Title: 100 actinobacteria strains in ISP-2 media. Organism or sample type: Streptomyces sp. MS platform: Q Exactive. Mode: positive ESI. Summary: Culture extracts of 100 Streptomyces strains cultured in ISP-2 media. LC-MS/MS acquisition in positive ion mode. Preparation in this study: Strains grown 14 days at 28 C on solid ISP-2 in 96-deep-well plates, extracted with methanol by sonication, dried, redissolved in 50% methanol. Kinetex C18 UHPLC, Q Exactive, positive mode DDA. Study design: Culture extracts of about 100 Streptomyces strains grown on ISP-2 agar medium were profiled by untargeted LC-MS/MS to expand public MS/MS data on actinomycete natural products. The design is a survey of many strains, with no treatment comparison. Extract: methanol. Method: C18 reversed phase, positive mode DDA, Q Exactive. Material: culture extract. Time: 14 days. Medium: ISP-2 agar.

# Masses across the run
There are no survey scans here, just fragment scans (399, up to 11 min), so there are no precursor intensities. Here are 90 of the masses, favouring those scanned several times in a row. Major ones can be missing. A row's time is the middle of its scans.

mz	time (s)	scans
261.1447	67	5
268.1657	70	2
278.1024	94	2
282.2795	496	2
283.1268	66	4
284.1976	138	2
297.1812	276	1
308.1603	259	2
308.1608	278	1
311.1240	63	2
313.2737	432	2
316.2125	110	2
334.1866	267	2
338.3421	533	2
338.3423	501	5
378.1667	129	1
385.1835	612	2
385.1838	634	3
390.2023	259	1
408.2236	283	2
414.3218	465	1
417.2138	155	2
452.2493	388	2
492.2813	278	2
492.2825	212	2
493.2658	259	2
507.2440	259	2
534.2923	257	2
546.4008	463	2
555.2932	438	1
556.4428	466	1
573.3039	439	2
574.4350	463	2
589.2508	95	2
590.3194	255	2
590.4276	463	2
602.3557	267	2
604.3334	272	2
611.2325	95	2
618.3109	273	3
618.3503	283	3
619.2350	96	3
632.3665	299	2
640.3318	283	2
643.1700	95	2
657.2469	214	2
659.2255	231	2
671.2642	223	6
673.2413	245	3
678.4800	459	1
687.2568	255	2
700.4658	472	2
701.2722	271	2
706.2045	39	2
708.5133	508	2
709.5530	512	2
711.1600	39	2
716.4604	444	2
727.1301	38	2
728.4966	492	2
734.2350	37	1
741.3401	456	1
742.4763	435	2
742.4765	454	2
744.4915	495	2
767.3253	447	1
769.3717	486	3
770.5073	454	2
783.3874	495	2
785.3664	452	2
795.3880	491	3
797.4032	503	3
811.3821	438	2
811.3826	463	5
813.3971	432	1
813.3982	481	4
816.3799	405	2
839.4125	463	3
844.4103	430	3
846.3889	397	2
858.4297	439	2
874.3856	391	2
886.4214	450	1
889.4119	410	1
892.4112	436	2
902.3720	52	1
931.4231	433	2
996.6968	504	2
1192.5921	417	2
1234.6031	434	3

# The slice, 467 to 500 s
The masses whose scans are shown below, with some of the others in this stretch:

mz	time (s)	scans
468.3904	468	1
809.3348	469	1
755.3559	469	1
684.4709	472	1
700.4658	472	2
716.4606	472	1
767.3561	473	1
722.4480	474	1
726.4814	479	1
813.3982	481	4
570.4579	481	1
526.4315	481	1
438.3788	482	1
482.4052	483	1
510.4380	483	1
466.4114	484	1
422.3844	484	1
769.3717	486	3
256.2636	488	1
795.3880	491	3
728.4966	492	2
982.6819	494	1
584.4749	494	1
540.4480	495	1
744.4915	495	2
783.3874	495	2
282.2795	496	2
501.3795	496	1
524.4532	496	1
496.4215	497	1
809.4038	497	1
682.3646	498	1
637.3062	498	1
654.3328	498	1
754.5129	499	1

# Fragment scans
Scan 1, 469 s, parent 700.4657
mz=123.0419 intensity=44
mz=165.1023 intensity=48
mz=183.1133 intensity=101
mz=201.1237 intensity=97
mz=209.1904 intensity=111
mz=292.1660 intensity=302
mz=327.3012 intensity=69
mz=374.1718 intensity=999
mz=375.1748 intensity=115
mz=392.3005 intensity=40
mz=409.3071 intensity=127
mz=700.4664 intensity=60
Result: Ion C38H62N5O7+, likely [M+H]+ of C38H61N5O7; structure open. Likely class: Carboxylic acids and derivatives.
Assigned peaks:
165.1023: C9H13N2O+
183.1133: C9H15N2O2+
201.1237: C9H17N2O3+
209.1904: C14H25O+
292.1660: C15H22N3O3+
327.3012: C19H39N2O2+
374.1718: C19H24N3O5+
409.3071: C23H41N2O4+
700.4664: C38H62N5O7+ precursor
Chance of each structure for C38H61N5O7 [M+H]+:
CCCCCCCCCCCC=CC(=O)N(O)CCCCCNC(=O)CCC(=O)N(O)CCCCCNC(=O)C1COC(c2ccccc2)=N1 (in silico): 23%
something else: 77%

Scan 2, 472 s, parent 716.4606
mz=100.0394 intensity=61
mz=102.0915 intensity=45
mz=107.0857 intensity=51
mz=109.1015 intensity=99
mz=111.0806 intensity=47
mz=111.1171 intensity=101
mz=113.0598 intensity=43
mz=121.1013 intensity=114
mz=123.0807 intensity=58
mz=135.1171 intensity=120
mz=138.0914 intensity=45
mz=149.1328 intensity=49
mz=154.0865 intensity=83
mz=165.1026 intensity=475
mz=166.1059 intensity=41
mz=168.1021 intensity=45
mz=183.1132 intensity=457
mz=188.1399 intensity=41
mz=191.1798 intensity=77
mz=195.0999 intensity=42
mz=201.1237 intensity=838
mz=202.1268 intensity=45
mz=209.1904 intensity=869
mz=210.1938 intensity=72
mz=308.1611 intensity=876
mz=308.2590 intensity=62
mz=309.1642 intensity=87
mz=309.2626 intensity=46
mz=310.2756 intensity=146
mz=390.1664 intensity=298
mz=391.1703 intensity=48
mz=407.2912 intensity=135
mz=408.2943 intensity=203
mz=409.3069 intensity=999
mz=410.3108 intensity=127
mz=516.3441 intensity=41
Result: [M+H]+ of C38H61N5O8; a weak lead is nocardichelin B, CCCCCCCCCCCC=CC(=O)N(O)CCCCCNC(=O)CCC(=O)N(O)CCCCCNC(=O)C1COC(c2ccccc2O)=N1 or something close to it. Likely class: Carboxylic acids and derivatives.
Assigned peaks:
100.0394: C4H6NO2+
102.0915: C5H12NO+
107.0857: C8H11+
109.1015: C8H13+
111.0806: C7H11O+
111.1171: C8H15+
113.0598: C6H9O2+
121.1013: C9H13+
123.0807: C8H11O+
135.1171: C10H15+
138.0914: C8H12NO+
149.1328: C11H17+
154.0865: C8H12NO2+
165.1026: C9H13N2O+
168.1021: C9H14NO2+
183.1132: C9H15N2O2+
188.1399: C8H18N3O2+
191.1798: C14H23+
201.1237: C9H17N2O3+
209.1904: C14H25O+
308.1611: C15H22N3O4+
308.2590: C19H34NO2+
310.2756: C19H36NO2+
390.1664: C19H24N3O6+
407.2912: C23H39N2O4+
409.3069: C23H41N2O4+
516.3441: C29H46N3O5+

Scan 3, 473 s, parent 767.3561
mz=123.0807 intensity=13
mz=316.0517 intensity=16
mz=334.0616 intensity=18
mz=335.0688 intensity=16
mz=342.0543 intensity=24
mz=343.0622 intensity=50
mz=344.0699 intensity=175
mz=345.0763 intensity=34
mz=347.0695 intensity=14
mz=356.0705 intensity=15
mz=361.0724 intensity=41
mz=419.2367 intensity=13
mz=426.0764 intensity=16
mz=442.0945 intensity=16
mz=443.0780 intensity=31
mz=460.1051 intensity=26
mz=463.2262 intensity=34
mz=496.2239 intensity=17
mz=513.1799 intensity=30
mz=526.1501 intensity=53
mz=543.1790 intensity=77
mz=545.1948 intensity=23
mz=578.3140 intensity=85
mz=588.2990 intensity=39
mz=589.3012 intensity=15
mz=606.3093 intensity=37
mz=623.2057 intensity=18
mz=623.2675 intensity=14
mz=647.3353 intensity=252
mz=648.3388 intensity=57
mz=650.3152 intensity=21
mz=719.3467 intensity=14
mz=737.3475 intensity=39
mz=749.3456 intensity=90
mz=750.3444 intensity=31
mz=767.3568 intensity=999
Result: Neutral losses: H2O to 749.3456, CH2O to 737.3475. By mass alone: 123.0807 C8H11O+. Formula: undetermined. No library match.

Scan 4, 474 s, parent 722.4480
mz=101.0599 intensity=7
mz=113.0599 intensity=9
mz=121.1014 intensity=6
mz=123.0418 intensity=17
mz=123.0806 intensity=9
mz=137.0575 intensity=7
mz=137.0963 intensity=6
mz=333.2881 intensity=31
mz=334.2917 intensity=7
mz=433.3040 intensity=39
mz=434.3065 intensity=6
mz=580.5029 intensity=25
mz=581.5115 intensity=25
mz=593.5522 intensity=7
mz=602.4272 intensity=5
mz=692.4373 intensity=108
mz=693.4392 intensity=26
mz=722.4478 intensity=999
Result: Elutes with scan 1, and together they fit one molecule, C38H61N5O7, as [M+H]+ there and [M+Na]+ here. So this ion is probably C38H61N5NaO7+.
Assigned peaks:
101.0599: C5H9O2+
113.0599: C6H9O2+
121.1014: C9H13+
123.0418: C5H8NaO2+
123.0806: C8H11O+
137.0575: C6H10NaO2+
137.0963: C9H13O+
333.2881: C19H38N2NaO+
692.4373: C37H59N5NaO6+ (loss of CH2O)
722.4478: C38H61N5NaO7+ precursor

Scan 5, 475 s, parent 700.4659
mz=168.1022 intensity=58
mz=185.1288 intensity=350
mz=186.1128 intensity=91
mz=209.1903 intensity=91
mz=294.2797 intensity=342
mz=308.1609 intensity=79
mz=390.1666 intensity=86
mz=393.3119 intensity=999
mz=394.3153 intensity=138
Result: Ion C38H62N5O7+, likely [M+H]+ of C38H61N5O7; structure open. Likely class: Carboxylic acids and derivatives. This scan alone may not settle the call.
Assigned peaks:
168.1022: C9H14NO2+
185.1288: C9H17N2O2+
186.1128: C9H16NO3+
209.1903: C14H25O+
294.2797: C19H36NO+
308.1609: C15H22N3O4+
390.1666: C19H24N3O6+
393.3119: C23H41N2O3+
Chance of each structure for C38H61N5O7 [M+H]+:
CCCCCCCCCCCC=CC(=O)N(O)CCCCCNC(=O)CCC(=O)N(O)CCCCCNC(=O)C1COC(c2ccccc2)=N1 (in silico): 19%
something else: 81%

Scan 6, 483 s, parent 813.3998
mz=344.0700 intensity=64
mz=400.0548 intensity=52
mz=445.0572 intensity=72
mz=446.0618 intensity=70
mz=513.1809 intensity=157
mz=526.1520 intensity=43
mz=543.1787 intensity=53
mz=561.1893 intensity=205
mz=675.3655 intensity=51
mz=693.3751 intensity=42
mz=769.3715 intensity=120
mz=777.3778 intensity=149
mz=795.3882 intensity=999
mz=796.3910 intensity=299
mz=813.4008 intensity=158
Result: Neutral losses: H2O to 795.3882, 2 H2O to 777.3778. Formula: undetermined. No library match.

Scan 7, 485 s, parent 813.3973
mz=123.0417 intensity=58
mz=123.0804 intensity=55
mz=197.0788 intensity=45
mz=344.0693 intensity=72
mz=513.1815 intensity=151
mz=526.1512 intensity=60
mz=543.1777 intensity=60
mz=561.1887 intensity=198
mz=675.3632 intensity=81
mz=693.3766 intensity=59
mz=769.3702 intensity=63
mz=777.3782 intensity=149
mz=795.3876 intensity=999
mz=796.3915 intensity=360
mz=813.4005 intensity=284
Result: Neutral losses: H2O to 795.3876, 2 H2O to 777.3782. Formula: undetermined. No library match.

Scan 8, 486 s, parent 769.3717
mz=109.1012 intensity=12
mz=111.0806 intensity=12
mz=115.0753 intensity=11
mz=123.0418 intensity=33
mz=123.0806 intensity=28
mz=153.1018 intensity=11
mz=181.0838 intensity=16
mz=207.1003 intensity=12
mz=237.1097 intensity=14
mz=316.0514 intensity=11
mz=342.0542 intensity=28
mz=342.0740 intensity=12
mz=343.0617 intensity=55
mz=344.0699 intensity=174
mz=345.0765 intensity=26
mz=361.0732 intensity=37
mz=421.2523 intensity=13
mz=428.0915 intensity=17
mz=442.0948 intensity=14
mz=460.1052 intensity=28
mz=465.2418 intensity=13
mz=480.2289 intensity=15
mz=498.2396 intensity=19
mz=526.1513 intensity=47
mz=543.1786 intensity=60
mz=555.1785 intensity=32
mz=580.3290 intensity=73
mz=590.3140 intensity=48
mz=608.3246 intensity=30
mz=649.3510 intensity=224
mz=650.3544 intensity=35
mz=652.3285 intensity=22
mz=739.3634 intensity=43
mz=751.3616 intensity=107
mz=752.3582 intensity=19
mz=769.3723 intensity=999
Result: Neutral losses: H2O to 751.3616, CH2O to 739.3634. By mass alone: 123.0806 C8H11O+, 111.0806 C7H11O+, 109.1012 C8H13+. Formula: undetermined. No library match.

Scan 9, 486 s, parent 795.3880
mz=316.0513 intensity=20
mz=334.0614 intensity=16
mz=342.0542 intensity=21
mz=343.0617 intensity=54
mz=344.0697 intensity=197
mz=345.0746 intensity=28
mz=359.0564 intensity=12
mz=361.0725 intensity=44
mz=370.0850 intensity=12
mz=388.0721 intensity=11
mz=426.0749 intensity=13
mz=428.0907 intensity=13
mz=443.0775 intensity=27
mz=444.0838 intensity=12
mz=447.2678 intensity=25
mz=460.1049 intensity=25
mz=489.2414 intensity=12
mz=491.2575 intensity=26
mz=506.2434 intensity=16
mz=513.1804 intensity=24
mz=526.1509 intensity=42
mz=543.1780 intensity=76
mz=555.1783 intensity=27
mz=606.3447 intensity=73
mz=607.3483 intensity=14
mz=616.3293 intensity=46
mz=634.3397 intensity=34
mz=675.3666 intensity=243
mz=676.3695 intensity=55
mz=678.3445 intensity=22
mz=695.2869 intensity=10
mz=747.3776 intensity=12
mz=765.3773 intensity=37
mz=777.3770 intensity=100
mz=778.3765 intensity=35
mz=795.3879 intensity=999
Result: Neutral losses: H2O to 777.3770, CH2O to 765.3773. Formula: undetermined. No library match.

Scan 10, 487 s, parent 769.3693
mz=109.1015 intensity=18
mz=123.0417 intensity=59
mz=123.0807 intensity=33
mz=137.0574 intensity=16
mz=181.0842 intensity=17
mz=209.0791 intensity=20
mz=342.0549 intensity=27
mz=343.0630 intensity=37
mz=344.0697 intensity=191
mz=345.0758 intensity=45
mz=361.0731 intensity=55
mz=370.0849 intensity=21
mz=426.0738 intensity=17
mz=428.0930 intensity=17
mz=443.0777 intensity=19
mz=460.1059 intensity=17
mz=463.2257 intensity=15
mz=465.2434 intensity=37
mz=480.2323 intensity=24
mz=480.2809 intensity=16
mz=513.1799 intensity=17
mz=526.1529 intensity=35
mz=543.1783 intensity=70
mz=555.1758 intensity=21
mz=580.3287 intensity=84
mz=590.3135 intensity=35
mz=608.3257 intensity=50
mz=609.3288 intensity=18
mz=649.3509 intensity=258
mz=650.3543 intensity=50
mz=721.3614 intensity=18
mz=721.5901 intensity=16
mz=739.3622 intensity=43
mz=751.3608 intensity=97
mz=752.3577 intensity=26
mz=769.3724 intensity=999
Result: Neutral losses: H2O to 751.3608. By mass alone: 123.0807 C8H11O+, 109.1015 C8H13+. Formula: undetermined. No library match.

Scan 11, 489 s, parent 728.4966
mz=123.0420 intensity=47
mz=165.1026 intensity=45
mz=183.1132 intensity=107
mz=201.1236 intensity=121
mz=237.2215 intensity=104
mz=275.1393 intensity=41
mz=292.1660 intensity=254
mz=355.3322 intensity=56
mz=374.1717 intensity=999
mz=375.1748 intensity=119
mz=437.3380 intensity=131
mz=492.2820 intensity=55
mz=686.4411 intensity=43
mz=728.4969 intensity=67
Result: Ion C40H66N5O7+, likely [M+H]+ of C40H65N5O7; structure open.
Assigned peaks:
165.1026: C9H13N2O+
183.1132: C9H15N2O2+
201.1236: C9H17N2O3+
237.2215: C16H29O+
275.1393: C15H19N2O3+
292.1660: C15H22N3O3+
355.3322: C21H43N2O2+
374.1717: C19H24N3O5+
437.3380: C25H45N2O4+
492.2820: C24H38N5O6+
728.4969: C40H66N5O7+ precursor

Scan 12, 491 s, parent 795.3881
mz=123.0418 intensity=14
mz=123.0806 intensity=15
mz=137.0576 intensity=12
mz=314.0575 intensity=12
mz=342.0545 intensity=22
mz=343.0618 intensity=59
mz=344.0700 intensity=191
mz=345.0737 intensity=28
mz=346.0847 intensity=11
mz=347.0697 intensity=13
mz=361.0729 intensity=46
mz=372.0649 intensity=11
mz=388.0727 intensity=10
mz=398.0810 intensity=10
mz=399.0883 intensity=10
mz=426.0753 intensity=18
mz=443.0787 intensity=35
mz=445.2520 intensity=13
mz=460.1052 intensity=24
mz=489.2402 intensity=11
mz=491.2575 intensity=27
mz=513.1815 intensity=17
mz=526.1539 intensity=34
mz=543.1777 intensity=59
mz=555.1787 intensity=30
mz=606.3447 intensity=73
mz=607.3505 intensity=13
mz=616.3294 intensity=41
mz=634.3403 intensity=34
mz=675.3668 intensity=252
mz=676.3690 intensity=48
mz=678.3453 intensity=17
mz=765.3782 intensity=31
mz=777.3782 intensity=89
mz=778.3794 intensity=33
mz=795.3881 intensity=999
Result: Neutral losses: H2O to 777.3782, CH2O to 765.3782. By mass alone: 123.0806 C8H11O+. Formula: undetermined. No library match.

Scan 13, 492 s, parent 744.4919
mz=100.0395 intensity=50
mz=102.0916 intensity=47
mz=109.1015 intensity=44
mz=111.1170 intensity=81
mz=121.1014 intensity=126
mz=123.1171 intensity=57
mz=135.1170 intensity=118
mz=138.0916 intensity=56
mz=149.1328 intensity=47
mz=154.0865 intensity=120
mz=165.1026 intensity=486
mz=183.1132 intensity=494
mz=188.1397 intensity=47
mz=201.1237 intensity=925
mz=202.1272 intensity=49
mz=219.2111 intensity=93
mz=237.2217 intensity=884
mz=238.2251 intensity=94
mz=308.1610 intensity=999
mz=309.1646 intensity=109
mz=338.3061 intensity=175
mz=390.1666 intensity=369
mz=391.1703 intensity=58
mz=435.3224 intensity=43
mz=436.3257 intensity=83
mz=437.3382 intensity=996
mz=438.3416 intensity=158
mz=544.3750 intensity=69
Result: Likely Nocardichelin A, CCCCCCCCCCCCCC=CC(=O)N(O)CCCCCNC(=O)CCC(=O)N(O)CCCCCNC(=O)C1COC(c2ccccc2O)=N1 or a close isomer (C40H65N5O8, [M+H]+). Likely class: Carboxylic acids and derivatives.
Assigned peaks:
100.0395: C4H6NO2+
102.0916: C5H12NO+
109.1015: C8H13+
111.1170: C8H15+
121.1014: C9H13+
123.1171: C9H15+
135.1170: C10H15+
138.0916: C8H12NO+
149.1328: C11H17+
154.0865: C8H12NO2+
165.1026: C9H13N2O+
183.1132: C9H15N2O2+
188.1397: C8H18N3O2+
201.1237: C9H17N2O3+
219.2111: C16H27+
237.2217: C16H29O+
308.1610: C15H22N3O4+
338.3061: C21H40NO2+
390.1666: C19H24N3O6+
435.3224: C25H43N2O4+
436.3257: C22H46NO7+
437.3382: C25H45N2O4+
544.3750: C31H50N3O5+

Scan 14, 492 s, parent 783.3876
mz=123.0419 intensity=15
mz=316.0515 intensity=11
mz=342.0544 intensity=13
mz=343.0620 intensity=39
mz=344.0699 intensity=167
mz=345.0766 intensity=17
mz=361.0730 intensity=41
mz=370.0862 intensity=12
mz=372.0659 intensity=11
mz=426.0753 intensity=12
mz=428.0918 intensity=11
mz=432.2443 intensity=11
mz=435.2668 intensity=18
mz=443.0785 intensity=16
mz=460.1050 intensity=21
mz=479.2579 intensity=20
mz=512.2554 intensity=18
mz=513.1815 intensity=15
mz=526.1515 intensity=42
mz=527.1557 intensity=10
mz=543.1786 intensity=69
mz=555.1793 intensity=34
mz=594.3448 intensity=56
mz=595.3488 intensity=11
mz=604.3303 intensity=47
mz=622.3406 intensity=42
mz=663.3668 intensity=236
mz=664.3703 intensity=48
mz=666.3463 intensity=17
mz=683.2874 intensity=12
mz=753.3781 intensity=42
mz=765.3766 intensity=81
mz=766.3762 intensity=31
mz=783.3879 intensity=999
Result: Neutral losses: H2O to 765.3766, CH2O to 753.3781. Formula: undetermined. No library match.

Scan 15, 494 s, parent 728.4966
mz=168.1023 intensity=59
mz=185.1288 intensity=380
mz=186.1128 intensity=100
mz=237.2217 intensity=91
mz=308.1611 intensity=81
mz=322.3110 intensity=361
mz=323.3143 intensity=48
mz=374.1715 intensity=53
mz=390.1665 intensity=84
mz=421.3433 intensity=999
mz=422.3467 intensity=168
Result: Best ion formula, uncertain: C40H66N5O7+. This scan alone may not settle the call.
Assigned peaks:
168.1023: C9H14NO2+
185.1288: C9H17N2O2+
186.1128: C9H16NO3+
237.2217: C16H29O+
308.1611: C15H22N3O4+
322.3110: C21H40NO+
374.1715: C19H24N3O5+
390.1665: C19H24N3O6+
421.3433: C25H45N2O3+

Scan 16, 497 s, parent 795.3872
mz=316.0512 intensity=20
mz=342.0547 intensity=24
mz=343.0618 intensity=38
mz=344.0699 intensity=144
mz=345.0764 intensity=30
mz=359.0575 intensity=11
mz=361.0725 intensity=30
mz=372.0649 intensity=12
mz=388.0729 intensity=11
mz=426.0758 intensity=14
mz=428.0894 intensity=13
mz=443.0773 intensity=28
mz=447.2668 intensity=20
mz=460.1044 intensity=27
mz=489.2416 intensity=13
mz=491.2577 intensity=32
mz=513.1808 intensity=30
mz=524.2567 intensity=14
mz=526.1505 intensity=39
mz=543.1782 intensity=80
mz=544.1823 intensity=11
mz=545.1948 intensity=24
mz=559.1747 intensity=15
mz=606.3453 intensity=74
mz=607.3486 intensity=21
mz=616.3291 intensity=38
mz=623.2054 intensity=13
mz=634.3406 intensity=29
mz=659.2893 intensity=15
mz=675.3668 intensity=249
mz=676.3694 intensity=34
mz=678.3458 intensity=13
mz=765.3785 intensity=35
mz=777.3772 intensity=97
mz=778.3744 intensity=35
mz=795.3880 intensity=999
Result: Neutral losses: H2O to 777.3772, CH2O to 765.3785. Formula: undetermined. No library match.

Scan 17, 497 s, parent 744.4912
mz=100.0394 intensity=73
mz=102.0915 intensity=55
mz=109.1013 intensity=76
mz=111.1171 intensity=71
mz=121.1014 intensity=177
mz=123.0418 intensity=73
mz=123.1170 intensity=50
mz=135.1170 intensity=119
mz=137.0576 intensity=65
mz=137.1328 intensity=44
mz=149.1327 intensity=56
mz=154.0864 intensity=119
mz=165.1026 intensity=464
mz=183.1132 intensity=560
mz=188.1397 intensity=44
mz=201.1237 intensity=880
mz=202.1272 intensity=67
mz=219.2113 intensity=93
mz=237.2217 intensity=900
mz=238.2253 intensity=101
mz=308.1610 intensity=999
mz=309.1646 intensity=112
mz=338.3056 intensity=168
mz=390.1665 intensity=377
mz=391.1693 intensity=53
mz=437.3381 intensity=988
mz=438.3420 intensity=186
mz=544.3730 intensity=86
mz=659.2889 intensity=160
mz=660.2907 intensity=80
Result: Likely Nocardichelin A, CCCCCCCCCCCCCC=CC(=O)N(O)CCCCCNC(=O)CCC(=O)N(O)CCCCCNC(=O)C1COC(c2ccccc2O)=N1 or a close isomer (C40H65N5O8, [M+H]+). Likely class: Carboxylic acids and derivatives.
Assigned peaks:
100.0394: C4H6NO2+
102.0915: C5H12NO+
109.1013: C8H13+
111.1171: C8H15+
121.1014: C9H13+
123.1170: C9H15+
135.1170: C10H15+
137.1328: C10H17+
149.1327: C11H17+
154.0864: C8H12NO2+
165.1026: C9H13N2O+
183.1132: C9H15N2O2+
188.1397: C8H18N3O2+
201.1237: C9H17N2O3+
219.2113: C16H27+
237.2217: C16H29O+
308.1610: C15H22N3O4+
338.3056: C21H40NO2+
390.1665: C19H24N3O6+
437.3381: C25H45N2O4+

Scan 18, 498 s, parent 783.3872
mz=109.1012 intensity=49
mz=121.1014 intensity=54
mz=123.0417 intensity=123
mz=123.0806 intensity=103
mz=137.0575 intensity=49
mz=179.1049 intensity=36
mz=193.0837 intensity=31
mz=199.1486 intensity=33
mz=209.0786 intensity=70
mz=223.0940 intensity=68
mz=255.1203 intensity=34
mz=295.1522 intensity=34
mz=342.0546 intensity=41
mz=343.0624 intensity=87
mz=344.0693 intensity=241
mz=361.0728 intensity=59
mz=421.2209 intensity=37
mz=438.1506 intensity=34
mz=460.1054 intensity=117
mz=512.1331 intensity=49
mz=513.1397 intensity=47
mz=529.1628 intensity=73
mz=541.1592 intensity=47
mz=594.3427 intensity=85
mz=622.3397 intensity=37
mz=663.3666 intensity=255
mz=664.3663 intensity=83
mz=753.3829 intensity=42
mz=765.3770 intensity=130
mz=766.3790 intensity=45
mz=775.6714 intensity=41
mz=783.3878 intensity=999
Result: Neutral losses: H2O to 765.3770. By mass alone: 123.0806 C8H11O+, 121.1014 C9H13+, 109.1012 C8H13+. Formula: undetermined. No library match.

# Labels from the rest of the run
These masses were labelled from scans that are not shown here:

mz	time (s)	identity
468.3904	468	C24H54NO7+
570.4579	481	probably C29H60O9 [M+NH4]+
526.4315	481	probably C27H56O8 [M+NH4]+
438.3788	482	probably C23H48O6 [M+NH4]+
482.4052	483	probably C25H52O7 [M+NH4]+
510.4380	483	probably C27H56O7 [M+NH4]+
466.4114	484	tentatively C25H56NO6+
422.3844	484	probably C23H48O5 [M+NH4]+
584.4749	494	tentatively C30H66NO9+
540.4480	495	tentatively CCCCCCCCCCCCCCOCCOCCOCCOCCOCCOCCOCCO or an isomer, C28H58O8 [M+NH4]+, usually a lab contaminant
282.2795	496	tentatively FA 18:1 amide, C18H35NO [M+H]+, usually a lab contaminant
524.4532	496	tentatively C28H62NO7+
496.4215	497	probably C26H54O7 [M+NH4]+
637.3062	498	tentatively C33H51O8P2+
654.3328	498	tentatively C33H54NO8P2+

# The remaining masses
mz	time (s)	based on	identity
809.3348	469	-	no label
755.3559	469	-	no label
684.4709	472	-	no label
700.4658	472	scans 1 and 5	probably C38H61N5O7 [M+H]+
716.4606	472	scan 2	tentatively nocardichelin B or an isomer, C38H61N5O8 [M+H]+
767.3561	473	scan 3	no label
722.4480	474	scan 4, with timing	probably [M+Na]+ of the molecule that gives 700.4658 (C38H61N5O7)
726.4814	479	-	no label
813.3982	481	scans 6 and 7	no label
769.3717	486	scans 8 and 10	no label
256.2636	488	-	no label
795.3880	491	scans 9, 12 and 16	no label
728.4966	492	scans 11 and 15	probably C40H65N5O7 [M+H]+
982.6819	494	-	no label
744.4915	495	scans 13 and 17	likely Nocardichelin A or an isomer, C40H65N5O8 [M+H]+
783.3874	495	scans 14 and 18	no label
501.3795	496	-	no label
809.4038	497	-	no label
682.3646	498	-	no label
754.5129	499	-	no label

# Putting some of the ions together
- At 472 s, 2 masses probably come from one molecule, C38H61N5O7: 700.4658 [M+H]+ and 722.4480 [M+Na]+.